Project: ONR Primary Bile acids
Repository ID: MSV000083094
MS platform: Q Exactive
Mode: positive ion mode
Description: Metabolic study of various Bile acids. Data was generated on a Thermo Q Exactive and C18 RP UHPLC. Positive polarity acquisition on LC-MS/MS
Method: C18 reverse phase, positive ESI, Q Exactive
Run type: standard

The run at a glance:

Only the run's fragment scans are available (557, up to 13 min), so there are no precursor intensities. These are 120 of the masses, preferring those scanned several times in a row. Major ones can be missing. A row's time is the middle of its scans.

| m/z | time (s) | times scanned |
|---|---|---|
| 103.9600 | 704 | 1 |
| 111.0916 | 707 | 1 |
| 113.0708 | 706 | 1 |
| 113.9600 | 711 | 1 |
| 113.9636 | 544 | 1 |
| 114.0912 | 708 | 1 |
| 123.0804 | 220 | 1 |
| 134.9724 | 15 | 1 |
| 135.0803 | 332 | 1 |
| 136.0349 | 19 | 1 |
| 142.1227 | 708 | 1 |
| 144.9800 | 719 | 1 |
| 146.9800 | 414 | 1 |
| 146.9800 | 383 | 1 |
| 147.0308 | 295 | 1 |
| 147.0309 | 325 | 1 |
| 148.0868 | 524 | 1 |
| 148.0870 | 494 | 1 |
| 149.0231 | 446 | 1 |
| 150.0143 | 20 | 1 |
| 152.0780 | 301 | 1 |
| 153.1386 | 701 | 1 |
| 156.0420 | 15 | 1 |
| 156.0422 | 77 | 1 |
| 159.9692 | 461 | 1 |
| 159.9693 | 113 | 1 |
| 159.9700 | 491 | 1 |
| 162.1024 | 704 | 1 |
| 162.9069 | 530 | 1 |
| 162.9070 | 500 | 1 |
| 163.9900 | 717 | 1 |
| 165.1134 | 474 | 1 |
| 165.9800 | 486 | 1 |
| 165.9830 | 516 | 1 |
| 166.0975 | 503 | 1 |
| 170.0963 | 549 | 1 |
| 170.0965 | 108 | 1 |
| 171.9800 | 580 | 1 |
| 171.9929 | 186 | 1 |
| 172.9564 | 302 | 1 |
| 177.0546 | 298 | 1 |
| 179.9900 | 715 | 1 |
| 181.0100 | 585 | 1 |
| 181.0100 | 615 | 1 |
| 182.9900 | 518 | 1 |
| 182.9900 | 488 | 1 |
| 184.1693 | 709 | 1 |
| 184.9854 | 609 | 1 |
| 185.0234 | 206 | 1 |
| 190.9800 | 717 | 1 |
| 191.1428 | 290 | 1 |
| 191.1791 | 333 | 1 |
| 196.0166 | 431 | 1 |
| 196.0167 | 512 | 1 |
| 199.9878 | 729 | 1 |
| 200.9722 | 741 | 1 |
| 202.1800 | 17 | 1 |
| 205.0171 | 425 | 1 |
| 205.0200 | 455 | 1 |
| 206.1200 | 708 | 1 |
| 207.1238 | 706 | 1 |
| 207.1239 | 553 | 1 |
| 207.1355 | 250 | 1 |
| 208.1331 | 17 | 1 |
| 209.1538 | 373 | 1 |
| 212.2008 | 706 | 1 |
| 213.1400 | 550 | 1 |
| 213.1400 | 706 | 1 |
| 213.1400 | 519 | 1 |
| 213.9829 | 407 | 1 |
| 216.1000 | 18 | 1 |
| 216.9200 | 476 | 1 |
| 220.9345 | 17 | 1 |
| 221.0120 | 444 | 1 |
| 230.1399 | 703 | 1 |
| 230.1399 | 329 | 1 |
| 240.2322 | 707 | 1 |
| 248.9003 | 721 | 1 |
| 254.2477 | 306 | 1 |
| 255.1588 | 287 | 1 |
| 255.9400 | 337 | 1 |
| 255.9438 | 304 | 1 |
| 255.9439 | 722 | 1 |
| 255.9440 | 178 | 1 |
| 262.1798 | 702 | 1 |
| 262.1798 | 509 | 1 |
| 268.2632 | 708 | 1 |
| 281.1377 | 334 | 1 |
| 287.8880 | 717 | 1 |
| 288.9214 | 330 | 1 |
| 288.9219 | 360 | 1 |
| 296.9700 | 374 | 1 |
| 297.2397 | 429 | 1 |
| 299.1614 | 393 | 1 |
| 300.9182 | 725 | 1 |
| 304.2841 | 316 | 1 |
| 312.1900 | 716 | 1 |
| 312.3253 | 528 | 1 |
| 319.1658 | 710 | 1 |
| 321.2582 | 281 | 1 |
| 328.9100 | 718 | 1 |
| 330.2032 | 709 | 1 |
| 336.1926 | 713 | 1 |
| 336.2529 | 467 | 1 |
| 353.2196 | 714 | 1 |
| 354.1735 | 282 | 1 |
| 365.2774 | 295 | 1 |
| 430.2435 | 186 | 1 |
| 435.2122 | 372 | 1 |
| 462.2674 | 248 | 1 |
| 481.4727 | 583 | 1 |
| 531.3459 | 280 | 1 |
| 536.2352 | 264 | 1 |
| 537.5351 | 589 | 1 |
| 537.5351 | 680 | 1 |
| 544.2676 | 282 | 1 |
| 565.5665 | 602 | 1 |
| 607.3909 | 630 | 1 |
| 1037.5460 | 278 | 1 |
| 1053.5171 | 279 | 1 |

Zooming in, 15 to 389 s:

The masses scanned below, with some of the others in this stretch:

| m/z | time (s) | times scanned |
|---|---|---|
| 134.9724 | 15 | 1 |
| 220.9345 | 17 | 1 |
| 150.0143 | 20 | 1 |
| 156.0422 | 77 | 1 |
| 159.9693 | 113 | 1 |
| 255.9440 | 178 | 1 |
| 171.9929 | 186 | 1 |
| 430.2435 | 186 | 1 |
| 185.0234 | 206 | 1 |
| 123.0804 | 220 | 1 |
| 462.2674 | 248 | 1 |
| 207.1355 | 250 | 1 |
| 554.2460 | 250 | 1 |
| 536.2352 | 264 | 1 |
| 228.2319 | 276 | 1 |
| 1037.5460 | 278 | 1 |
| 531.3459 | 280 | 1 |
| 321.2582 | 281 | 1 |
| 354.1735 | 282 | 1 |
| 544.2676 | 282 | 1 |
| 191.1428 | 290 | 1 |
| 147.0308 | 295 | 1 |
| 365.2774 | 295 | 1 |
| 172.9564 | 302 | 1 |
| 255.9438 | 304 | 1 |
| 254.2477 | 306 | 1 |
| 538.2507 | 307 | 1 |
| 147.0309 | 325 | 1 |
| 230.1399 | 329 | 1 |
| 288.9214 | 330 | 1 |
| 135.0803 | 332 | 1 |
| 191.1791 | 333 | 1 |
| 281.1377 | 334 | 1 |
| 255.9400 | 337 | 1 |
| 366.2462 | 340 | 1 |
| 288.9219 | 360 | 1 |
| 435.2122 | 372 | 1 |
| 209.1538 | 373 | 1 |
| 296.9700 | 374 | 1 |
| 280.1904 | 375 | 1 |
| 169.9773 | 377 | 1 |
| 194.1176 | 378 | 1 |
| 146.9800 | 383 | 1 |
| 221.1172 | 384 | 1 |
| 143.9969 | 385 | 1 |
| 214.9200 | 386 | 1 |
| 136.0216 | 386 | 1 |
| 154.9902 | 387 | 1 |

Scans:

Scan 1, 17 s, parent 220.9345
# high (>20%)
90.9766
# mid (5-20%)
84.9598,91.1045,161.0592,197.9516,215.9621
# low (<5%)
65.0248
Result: Reads as inorganic or metal-containing ion. (p = 0.80)

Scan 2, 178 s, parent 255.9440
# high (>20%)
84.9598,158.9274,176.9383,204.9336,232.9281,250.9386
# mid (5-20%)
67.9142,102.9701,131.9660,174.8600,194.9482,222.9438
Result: Reads as inorganic or metal-containing ion. (p = 0.80)

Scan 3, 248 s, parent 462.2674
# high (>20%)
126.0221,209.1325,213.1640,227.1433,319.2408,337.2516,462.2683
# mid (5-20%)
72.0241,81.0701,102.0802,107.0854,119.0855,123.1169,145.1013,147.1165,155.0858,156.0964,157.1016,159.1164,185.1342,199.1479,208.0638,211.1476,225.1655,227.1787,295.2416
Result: Assigned product ions: 337.2516 C24H33O+, 319.2408 C24H31+, 209.1325 C16H17+, 126.0221 C2H8NO3S+. Tentative composition C26H40NO4S+. (p = 0.64)

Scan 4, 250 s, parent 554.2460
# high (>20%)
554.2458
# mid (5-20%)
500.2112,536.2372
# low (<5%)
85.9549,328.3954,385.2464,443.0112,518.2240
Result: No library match. Candidate ion formulas, none certain: C27H37N3NaO8+ 0.26. Mass differences fit H2O to 536.2372, 2 H2O to 518.2240.

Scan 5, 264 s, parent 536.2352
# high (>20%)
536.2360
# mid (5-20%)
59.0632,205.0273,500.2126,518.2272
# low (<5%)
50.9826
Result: Tentative composition C24H34N5O9+. (p = 0.53).
Possible structures for C24H33N5O9 [M+H]+ (probability): Cc1cc2nc3c(=O)[nH]c(=O)nc-3n(CCCCCCC(=O)O)c2cc1NCC(O)C(O)C(O)C(O)CO: 35%; something else: 65%

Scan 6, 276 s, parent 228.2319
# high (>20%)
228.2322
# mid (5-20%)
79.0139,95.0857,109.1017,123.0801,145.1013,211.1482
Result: Fragment formulas: 109.1017 C8H13+, 95.0857 C7H11+. Composition C14H30NO+; not identified further.

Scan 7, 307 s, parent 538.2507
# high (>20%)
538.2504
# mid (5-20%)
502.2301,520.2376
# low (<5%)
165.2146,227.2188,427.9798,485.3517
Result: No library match. Candidate ion formulas, none certain: C23H40NO13+ 0.57. The first would be C23H39NO13 as [M+H]+. If C23H40NO13+: fragments: 520.2376 C23H38NO12+, 502.2301 C23H36NO11+. Mass differences fit 2 H2O to 502.2301.

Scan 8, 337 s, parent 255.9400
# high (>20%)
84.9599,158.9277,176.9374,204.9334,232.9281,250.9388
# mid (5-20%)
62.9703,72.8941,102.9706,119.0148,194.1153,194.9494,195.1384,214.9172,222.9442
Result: Reads as inorganic or metal-containing ion. (p = 0.80)

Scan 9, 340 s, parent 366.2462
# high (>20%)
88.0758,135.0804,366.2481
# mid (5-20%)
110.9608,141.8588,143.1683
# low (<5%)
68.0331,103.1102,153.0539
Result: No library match. Candidate ion formulas, none certain: C21H36NO2S+ 0.18.

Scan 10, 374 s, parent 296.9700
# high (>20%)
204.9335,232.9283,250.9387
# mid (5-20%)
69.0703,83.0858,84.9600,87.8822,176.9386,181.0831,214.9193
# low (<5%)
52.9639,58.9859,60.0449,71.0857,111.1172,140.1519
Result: Reads as inorganic or metal-containing ion. (p = 0.80)

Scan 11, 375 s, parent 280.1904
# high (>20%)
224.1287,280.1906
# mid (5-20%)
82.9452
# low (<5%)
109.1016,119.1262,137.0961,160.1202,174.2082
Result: Assigned ions: 224.1287 C12H18NO3+, 137.0961 C9H13O+, 109.1016 C8H13+. Tentative composition C16H26NO3+. (p = 0.73)

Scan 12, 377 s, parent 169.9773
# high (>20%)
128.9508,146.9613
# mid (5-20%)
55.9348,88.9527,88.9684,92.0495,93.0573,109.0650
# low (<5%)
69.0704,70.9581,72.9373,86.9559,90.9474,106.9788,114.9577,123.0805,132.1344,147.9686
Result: Reads as inorganic or metal-containing ion. (p = 0.80)

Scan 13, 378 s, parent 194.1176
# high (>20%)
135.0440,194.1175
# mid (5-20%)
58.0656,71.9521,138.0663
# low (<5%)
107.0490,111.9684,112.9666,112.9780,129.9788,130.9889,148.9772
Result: Peaks explained: 135.0440 C8H7O2+, 107.0490 C7H7O+, 58.0656 C3H8N+. Likely formula C11H16NO2 ([M]+, ion C11H16NO2+). (p = 0.79).
Possible structures for C11H16NO2 [M]+ (probability): (4-carboxyphenyl)methyl-trimethylazanium, C[N+](C)(C)Cc1ccc(C(=O)O)cc1: 48%; (3-carboxyphenyl)methyl-trimethylazanium, C[N+](C)(C)Cc1cccc(C(=O)O)c1: 3%; something else: 49%

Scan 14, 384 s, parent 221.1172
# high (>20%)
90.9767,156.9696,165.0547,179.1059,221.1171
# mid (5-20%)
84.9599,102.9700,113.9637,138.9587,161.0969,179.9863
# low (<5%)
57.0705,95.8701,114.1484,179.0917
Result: Tentative composition C13H17O3+. This scan alone may not settle the call. Some main peaks are unassigned, so the spectrum may be mixed.

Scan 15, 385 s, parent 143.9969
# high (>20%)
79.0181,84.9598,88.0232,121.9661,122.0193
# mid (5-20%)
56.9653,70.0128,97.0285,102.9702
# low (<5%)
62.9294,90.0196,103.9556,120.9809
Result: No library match. No formula scored well.

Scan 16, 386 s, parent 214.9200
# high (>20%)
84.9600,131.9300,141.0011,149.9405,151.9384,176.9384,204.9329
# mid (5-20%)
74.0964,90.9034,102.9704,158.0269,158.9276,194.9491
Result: Reads as inorganic or metal-containing ion. (p = 0.80)

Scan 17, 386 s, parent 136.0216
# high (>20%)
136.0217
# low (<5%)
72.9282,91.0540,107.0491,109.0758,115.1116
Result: Tentative composition C7H6NS+.

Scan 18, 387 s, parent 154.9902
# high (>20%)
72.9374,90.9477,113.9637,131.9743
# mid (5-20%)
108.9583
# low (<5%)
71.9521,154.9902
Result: Reads as inorganic or metal-containing ion. (p = 0.80)

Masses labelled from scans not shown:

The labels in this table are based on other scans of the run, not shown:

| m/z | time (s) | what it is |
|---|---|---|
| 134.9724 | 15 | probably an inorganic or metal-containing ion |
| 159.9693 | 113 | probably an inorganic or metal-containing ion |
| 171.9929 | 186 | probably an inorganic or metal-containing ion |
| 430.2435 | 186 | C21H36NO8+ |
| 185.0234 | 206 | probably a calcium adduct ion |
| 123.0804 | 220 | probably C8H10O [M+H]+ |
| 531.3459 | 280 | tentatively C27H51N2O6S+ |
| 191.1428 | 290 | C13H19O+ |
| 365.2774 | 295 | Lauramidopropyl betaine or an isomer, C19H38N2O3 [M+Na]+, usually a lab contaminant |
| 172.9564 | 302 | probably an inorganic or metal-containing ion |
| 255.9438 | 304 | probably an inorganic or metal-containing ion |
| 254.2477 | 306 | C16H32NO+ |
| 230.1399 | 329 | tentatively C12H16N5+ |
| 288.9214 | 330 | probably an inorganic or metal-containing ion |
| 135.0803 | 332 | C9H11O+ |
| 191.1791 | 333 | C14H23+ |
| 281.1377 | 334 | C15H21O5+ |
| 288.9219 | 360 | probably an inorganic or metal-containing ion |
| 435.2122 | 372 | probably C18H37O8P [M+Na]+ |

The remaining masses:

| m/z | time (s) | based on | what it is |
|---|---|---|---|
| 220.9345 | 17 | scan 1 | probably an inorganic or metal-containing ion |
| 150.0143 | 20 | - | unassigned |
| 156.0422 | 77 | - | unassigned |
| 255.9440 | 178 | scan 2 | probably an inorganic or metal-containing ion |
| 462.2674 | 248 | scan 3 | tentatively C26H40NO4S+ |
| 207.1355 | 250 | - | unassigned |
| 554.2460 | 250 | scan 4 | unassigned |
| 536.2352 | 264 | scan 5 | tentatively C24H34N5O9+ |
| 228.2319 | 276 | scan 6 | probably C14H30NO+ |
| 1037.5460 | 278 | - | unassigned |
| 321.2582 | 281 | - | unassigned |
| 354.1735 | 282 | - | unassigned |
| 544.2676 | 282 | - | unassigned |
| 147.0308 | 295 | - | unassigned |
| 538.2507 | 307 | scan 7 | unassigned |
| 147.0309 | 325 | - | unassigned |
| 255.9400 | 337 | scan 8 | probably an inorganic or metal-containing ion |
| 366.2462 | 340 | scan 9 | unassigned |
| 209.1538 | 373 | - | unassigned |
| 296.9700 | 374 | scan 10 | probably an inorganic or metal-containing ion |
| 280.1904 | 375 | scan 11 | tentatively C16H26NO3+ |
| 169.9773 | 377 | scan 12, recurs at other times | probably an inorganic or metal-containing ion (perhaps background, or a peak's tail) |
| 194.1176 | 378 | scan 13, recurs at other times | probably C11H16NO2 [M]+ (perhaps background, or a peak's tail) |
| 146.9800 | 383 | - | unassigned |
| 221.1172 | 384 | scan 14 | tentatively C13H17O3+ (the spectrum may be mixed) |
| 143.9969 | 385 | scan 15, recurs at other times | unassigned (perhaps background, or a peak's tail) |
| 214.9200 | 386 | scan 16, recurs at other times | probably an inorganic or metal-containing ion (perhaps background, or a peak's tail) |
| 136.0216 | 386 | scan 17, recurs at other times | tentatively C7H6NS+ (perhaps background, or a peak's tail) |
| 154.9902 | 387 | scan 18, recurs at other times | probably an inorganic or metal-containing ion (perhaps background, or a peak's tail) |